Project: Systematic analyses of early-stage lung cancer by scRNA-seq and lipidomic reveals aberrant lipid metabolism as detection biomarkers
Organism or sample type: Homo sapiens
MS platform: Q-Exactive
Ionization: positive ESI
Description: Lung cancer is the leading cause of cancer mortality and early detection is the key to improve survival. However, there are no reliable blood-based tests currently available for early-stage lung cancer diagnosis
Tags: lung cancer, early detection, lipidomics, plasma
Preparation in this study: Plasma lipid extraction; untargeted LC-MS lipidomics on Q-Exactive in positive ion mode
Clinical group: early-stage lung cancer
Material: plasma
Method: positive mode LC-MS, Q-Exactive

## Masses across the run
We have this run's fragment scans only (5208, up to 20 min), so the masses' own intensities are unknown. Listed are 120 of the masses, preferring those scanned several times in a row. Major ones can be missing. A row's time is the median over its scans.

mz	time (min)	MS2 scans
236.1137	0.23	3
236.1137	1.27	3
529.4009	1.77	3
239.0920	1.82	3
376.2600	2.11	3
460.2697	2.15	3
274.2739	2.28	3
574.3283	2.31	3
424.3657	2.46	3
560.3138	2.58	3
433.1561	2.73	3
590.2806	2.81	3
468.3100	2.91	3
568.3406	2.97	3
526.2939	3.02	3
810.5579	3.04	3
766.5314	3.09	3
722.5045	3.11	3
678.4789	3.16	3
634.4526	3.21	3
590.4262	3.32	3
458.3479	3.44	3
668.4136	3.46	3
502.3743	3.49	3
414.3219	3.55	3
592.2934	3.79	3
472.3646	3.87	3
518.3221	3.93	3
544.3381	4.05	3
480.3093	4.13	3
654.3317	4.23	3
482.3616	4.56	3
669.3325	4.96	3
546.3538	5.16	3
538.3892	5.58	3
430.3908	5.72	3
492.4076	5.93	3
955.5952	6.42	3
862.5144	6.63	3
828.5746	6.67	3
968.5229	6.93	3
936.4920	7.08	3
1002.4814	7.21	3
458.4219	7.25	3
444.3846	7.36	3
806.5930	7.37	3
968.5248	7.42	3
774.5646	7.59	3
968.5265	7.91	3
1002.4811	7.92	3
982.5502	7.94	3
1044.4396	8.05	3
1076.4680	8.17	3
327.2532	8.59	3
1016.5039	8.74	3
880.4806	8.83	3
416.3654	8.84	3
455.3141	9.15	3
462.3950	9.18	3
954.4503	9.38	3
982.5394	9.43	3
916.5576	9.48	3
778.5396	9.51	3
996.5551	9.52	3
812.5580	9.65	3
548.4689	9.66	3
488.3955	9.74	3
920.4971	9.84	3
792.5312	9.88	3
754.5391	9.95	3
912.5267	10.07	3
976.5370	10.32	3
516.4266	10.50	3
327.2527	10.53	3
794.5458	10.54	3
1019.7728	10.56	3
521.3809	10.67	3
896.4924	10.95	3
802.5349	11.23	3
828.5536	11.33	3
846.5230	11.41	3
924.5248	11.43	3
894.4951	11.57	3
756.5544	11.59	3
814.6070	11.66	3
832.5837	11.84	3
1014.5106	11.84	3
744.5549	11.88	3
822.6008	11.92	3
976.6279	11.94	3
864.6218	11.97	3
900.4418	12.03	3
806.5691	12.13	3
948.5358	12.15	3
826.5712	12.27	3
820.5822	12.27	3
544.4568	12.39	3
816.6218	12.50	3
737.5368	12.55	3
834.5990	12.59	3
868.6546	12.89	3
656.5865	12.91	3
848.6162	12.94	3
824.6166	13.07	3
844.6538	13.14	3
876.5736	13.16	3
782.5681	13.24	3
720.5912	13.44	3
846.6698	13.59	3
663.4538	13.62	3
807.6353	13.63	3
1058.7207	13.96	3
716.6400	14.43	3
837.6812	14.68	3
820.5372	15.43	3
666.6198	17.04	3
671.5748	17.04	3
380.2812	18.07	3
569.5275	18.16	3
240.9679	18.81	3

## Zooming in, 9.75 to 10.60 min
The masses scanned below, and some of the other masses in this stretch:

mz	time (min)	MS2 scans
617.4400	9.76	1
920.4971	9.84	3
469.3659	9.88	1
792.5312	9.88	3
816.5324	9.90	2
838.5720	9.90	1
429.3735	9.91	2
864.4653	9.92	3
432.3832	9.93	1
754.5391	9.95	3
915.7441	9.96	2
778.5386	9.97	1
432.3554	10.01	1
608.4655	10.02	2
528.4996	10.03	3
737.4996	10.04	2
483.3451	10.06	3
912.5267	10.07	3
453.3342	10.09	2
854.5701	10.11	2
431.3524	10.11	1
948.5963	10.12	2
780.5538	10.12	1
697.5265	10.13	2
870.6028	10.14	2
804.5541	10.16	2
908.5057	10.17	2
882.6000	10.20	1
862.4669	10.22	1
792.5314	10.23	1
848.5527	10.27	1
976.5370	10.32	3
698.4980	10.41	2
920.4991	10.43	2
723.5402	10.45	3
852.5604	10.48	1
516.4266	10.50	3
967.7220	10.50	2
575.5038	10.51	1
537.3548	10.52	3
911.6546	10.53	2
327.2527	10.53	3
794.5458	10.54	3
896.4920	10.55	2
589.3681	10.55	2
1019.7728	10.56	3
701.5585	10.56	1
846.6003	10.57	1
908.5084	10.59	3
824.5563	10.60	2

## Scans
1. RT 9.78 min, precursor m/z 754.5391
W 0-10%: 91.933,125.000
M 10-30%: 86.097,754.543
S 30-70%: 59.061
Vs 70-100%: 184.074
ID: Level 3: PC 34:4 | C42H76NO8P | [M+H]+.
Annotated peaks:
- m/z 754.543 C42H77NO8P+ (precursor)
- m/z 184.074 C5H15NO4P+
- m/z 125.000 C2H6O4P+
- m/z 86.097 C5H12N+

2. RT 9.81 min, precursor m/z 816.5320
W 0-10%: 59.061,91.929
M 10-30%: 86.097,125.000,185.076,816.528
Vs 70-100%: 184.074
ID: Small ions: 86.097 C5H12N+, 59.061 C2H7N2+. No confident formula. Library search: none.

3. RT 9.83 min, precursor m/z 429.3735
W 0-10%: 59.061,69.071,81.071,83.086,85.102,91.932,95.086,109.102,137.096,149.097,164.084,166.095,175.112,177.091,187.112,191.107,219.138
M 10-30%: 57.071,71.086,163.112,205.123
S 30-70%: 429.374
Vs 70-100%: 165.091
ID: Composition C29H49O2+; not identified further. Likely class: Prenol lipids.
Ranked candidates:
- Cc1c(C)c2c(c(C)c1O)C=CC(C)(CCCC(C)CCCC(C)CCCC(C)C)O2 as [M+H]+, p=0.12
- Tocopherylquinone, CC1=C(C)C(=O)C(CCC(C)(O)CCCC(C)CCCC(C)CCCC(C)C)=C(C)C1=O as [M+H-H2O]+, p=0.09
- Cc1c(C)c2c(c(C)c1O)CCC(C)(CCCC(C)CCCC(C)CCCC(C)(C)O)O2 as [M+H-H2O]+, p=0.04
- 13-hydroxy-alpha-tocopherol, Cc1c(C)c2c(c(C)c1O)CCC(C)(CCCC(C)CCCC(C)CCCC(C)CO)O2 as [M+H-H2O]+, p=0.03
- other, p=0.72
Annotated peaks:
- m/z 429.374 C29H49O2+ (precursor)
- m/z 219.138 C14H19O2+
- m/z 205.123 C13H17O2+
- m/z 191.107 C12H15O2+
- m/z 177.091 C11H13O2+
- m/z 175.112 C12H15O+
- m/z 165.091 C10H13O2+
- m/z 163.112 C11H15O+
- m/z 149.097 C10H13O+
- m/z 137.096 C9H13O+
- m/z 95.086 C7H11+
- m/z 85.102 C6H13+
- m/z 81.071 C6H9+
- m/z 71.086 C5H11+
- m/z 57.071 C4H9+

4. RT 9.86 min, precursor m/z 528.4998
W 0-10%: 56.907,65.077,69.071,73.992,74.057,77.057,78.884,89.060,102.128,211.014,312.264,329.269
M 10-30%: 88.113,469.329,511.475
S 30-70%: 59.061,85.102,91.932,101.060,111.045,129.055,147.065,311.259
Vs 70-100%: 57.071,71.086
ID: C32H66NO4+; most likely C32H62O4 as [M+NH4]+. No structure assigned. Likely class: Fatty Acyls.
Ranked candidates for C32H62O4 [M+NH4]+:
- bis(11-methyldodecyl) hexanedioate, CC(C)CCCCCCCCCCOC(=O)CCCCC(=O)OCCCCCCCCCCC(C)C, p=0.16
- ditridecyl hexanedioate, CCCCCCCCCCCCCOC(=O)CCCCC(=O)OCCCCCCCCCCCCC, p=0.12
- other, p=0.72
Annotated peaks:
- m/z 511.475 C32H63O4+ loss of NH3
- m/z 329.269 C19H37O4+
- m/z 147.065 C6H11O4+
- m/z 129.055 C6H9O3+
- m/z 111.045 C6H7O2+
- m/z 101.060 C5H9O2+
- m/z 85.102 C6H13+
- m/z 71.086 C5H11+
- m/z 69.071 C5H9+
- m/z 57.071 C4H9+

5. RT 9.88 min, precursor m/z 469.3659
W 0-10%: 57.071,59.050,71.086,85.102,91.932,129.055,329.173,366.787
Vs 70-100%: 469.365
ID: Small ions: 85.102 C6H13+, 71.086 C5H11+, 59.050 C3H7O+, 57.071 C4H9+. No confident formula. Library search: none.

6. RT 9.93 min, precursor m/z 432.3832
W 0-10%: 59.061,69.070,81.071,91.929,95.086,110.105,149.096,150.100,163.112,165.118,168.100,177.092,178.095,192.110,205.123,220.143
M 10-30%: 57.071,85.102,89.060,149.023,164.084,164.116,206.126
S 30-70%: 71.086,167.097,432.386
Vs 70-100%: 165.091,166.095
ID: Small ions: 89.060 C4H9O2+, 85.102 C6H13+, 71.086 C5H11+, 57.071 C4H9+. No confident formula. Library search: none.

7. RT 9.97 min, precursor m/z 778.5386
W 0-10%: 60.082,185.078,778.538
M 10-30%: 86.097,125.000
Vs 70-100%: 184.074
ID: PC 36:6, C44H76NO8P, [M+H]+; phosphatidylcholine by its class-specific fragments.
Annotated peaks:
- m/z 778.538 C44H77NO8P+ (precursor)
- m/z 184.074 C5H15NO4P+
- m/z 125.000 C2H6O4P+
- m/z 86.097 C5H12N+

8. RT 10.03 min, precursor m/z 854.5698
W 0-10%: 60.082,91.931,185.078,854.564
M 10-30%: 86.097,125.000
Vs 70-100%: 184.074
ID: [M+H]+ of PC 42:10, C50H80NO8P (rule-based lipid annotation).
Annotated peaks:
- m/z 184.074 C5H15NO4P+
- m/z 125.000 C2H6O4P+
- m/z 86.097 C5H12N+
- m/z 60.082 C3H10N+

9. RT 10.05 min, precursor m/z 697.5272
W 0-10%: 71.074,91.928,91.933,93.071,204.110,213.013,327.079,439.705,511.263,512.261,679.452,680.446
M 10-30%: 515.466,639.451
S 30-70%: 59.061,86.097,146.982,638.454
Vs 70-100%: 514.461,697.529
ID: [M+Na]+ of SM 32:1;O2, C37H75N2O6P.
Annotated peaks:
- m/z 697.529 C37H75N2NaO6P+ (precursor)
- m/z 639.451 C33H65N2NaO6P+ loss of C4H10
- m/z 638.454 C34H66NNaO6P+ loss of C3H9N
- m/z 514.461 C32H61NNaO2+
- m/z 86.097 C5H12N+
- m/z 59.061 C2H7N2+

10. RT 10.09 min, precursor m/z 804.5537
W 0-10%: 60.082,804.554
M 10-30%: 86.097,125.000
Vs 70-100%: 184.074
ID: Fragments are those of a phosphatidylcholine. Mass fits PC 38:7, C46H78NO8P, as [M+H]+.
Annotated peaks:
- m/z 804.554 C46H79NO8P+ (precursor)
- m/z 184.074 C5H15NO4P+
- m/z 125.000 C2H6O4P+
- m/z 86.097 C5H12N+

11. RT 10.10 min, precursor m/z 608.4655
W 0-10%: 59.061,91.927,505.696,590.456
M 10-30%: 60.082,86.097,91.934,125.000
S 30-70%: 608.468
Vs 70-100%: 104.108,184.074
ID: Lipid: LPC 24:0 (C32H66NO7P, [M+H]+).
Annotated peaks:
- m/z 608.468 C32H67NO7P+ (precursor)
- m/z 590.456 C32H65NO6P+ loss of H2O
- m/z 184.074 C5H15NO4P+
- m/z 125.000 C2H6O4P+
- m/z 104.108 C5H14NO+
- m/z 86.097 C5H12N+
- m/z 60.082 C3H10N+

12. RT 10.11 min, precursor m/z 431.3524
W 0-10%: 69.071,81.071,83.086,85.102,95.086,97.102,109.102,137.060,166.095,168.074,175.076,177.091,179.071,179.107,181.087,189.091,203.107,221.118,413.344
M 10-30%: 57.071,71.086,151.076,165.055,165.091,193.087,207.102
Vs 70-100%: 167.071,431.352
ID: Composition C28H47O3+; not identified further. Likely class: Prenol lipids.
Annotated peaks:
- m/z 431.352 C28H47O3+ (precursor)
- m/z 413.344 C28H45O2+ loss of H2O
- m/z 221.118 C13H17O3+
- m/z 207.102 C12H15O3+
- m/z 203.107 C13H15O2+
- m/z 193.087 C11H13O3+
- m/z 189.091 C12H13O2+
- m/z 181.087 C10H13O3+
- m/z 179.107 C11H15O2+
- m/z 179.071 C10H11O3+
- m/z 177.091 C11H13O2+
- m/z 175.076 C11H11O2+
- m/z 167.071 C9H11O3+
- m/z 165.091 C10H13O2+
- m/z 165.055 C9H9O3+
- m/z 151.076 C9H11O2+
- m/z 137.060 C8H9O2+
- m/z 109.102 C8H13+
- m/z 97.102 C7H13+
- m/z 95.086 C7H11+
- m/z 85.102 C6H13+
- m/z 83.086 C6H11+
- m/z 81.071 C6H9+
- m/z 71.086 C5H11+
- m/z 69.071 C5H9+
- m/z 57.071 C4H9+

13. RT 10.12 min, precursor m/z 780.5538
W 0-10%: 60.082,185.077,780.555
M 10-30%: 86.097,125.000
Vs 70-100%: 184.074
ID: Level 3: PC 36:5 | C44H78NO8P | [M+H]+.
Annotated peaks:
- m/z 780.555 C44H79NO8P+ (precursor)
- m/z 184.074 C5H15NO4P+
- m/z 125.000 C2H6O4P+
- m/z 86.097 C5H12N+

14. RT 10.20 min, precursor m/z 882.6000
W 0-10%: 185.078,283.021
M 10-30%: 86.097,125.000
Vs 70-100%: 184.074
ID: Fragments are those of a phosphatidylcholine. Mass fits PC 44:10, C52H84NO8P, as [M+H]+.
Annotated peaks:
- m/z 184.074 C5H15NO4P+
- m/z 125.000 C2H6O4P+
- m/z 86.097 C5H12N+

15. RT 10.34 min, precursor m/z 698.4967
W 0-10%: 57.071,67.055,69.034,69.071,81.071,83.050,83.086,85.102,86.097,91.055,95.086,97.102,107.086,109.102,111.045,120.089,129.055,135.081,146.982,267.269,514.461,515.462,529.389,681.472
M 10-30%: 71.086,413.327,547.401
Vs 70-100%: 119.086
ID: C42H68NO7+; most likely C42H64O7 as [M+NH4]+. No structure assigned.
Ranked candidates for C42H64O7 [M+NH4]+:
- CCCCCCCCCCCCCCCCCC(=O)OCC(O)C1OC(c2ccc(C)c(C)c2)OC2COC(c3ccc(C)c(C)c3)OC21, p=0.47
- other, p=0.53
Annotated peaks:
- m/z 547.401 C33H55O6+
- m/z 529.389 C33H53O5+
- m/z 515.462 C38H59+
- m/z 413.327 C24H45O5+
- m/z 267.269 C18H35O+
- m/z 135.081 C9H11O+
- m/z 129.055 C6H9O3+
- m/z 119.086 C9H11+
- m/z 111.045 C6H7O2+
- m/z 109.102 C8H13+
- m/z 107.086 C8H11+
- m/z 97.102 C7H13+
- m/z 95.086 C7H11+
- m/z 91.055 C7H7+
- m/z 85.102 C6H13+
- m/z 83.086 C6H11+
- m/z 83.050 C5H7O+
- m/z 81.071 C6H9+
- m/z 71.086 C5H11+
- m/z 67.055 C5H7+
- m/z 57.071 C4H9+

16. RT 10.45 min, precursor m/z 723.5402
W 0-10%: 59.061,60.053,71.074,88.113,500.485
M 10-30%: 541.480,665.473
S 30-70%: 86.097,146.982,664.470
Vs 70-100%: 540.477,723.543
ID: [M+Na]+ of SM 34:2;O2, C39H77N2O6P.
Annotated peaks:
- m/z 723.543 C39H77N2NaO6P+ (precursor)
- m/z 664.470 C36H68NNaO6P+ loss of C3H9N
- m/z 88.113 C5H14N+
- m/z 86.097 C5H12N+
- m/z 59.061 C2H7N2+

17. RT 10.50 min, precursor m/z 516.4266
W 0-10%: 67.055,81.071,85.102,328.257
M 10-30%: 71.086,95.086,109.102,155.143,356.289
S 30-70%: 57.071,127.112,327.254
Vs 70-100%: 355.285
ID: C29H58NO6+; most likely C29H54O6 as [M+NH4]+. No structure assigned. Likely class: Glycerolipids.
Annotated peaks:
- m/z 355.285 C21H39O4+
- m/z 327.254 C19H35O4+
- m/z 155.143 C10H19O+
- m/z 127.112 C8H15O+
- m/z 109.102 C8H13+
- m/z 95.086 C7H11+
- m/z 85.102 C6H13+
- m/z 81.071 C6H9+
- m/z 71.086 C5H11+
- m/z 67.055 C5H7+
- m/z 57.071 C4H9+

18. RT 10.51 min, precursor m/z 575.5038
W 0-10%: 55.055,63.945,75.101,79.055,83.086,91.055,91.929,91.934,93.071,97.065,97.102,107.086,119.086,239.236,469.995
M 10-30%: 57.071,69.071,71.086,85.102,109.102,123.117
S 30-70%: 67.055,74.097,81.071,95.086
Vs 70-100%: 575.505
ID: Composition C37H67O4+; not identified further. Likely class: Glycerolipids.
Annotated peaks:
- m/z 575.505 C37H67O4+ (precursor)
- m/z 123.117 C9H15+
- m/z 119.086 C9H11+
- m/z 109.102 C8H13+
- m/z 107.086 C8H11+
- m/z 97.102 C7H13+
- m/z 97.065 C6H9O+
- m/z 95.086 C7H11+
- m/z 93.071 C7H9+
- m/z 91.055 C7H7+
- m/z 85.102 C6H13+
- m/z 83.086 C6H11+
- m/z 81.071 C6H9+
- m/z 79.055 C6H7+
- m/z 71.086 C5H11+
- m/z 69.071 C5H9+
- m/z 67.055 C5H7+
- m/z 57.071 C4H9+
- m/z 55.055 C4H7+

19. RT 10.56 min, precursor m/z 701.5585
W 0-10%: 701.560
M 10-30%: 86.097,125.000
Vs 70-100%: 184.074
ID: Lipid: SM 34:2;O2 (C39H77N2O6P, [M+H]+).
Annotated peaks:
- m/z 701.560 C39H78N2O6P+ (precursor)
- m/z 184.074 C5H15NO4P+
- m/z 125.000 C2H6O4P+
- m/z 86.097 C5H12N+

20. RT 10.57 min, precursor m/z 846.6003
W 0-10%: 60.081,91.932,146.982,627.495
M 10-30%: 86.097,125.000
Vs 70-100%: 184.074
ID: C49H85NO8P+; most likely C49H84NO8P as [M+H]+. No structure assigned. Likely class: Glycerophospholipids.
Annotated peaks:
- m/z 627.495 C40H68O3P+
- m/z 184.074 C5H15NO4P+
- m/z 125.000 C2H6O4P+
- m/z 86.097 C5H12N+

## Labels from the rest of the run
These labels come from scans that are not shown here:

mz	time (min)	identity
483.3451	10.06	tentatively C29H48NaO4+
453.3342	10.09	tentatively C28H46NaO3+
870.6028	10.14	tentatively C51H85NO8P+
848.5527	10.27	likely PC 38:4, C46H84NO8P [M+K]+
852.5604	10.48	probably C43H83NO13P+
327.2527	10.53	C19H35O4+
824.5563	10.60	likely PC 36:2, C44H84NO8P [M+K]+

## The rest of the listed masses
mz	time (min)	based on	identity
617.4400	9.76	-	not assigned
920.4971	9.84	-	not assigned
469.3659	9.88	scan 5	not assigned
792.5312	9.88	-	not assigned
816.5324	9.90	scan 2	not assigned
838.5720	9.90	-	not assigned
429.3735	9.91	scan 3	C29H49O2+
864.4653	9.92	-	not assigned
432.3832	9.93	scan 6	not assigned
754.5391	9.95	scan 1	PC 34:4, C42H76NO8P [M+H]+
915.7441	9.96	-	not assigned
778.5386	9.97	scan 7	PC 36:6, C44H76NO8P [M+H]+
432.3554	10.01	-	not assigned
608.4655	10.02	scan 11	LPC 24:0, C32H66NO7P [M+H]+
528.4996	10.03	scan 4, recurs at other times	probably C32H62O4 [M+NH4]+ (perhaps background, or a peak's tail)
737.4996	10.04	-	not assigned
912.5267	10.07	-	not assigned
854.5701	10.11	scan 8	PC 42:10, C50H80NO8P [M+H]+
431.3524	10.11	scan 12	C28H47O3+
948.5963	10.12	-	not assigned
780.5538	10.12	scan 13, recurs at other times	PC 36:5, C44H78NO8P [M+H]+ (perhaps background, or a peak's tail)
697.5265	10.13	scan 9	SM 32:1;O2, C37H75N2O6P [M+Na]+
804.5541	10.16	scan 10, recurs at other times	PC 38:7, C46H78NO8P [M+H]+ (perhaps background, or a peak's tail)
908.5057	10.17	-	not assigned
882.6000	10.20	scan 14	PC 44:10, C52H84NO8P [M+H]+
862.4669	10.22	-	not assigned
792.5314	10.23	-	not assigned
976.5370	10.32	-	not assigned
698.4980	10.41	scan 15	probably C42H64O7 [M+NH4]+
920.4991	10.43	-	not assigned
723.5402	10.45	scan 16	SM 34:2;O2, C39H77N2O6P [M+Na]+
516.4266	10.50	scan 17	probably C29H54O6 [M+NH4]+
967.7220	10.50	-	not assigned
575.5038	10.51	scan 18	C37H67O4+
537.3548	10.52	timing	probably [M+K]+ of the molecule that gives 516.4266 (C29H54O6)
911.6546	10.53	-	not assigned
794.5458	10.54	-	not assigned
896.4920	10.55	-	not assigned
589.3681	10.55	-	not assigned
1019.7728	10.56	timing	probably [2M+Na]+ of the molecule that gives 516.4266 (C29H54O6)
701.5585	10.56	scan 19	SM 34:2;O2, C39H77N2O6P [M+H]+
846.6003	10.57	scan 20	probably C49H84NO8P [M+H]+
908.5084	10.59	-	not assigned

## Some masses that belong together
- At 10.50 min, 3 masses probably come from one molecule, C29H54O6: 516.4266 [M+NH4]+, 537.3548 [M+K]+ and 1019.7728 [2M+Na]+.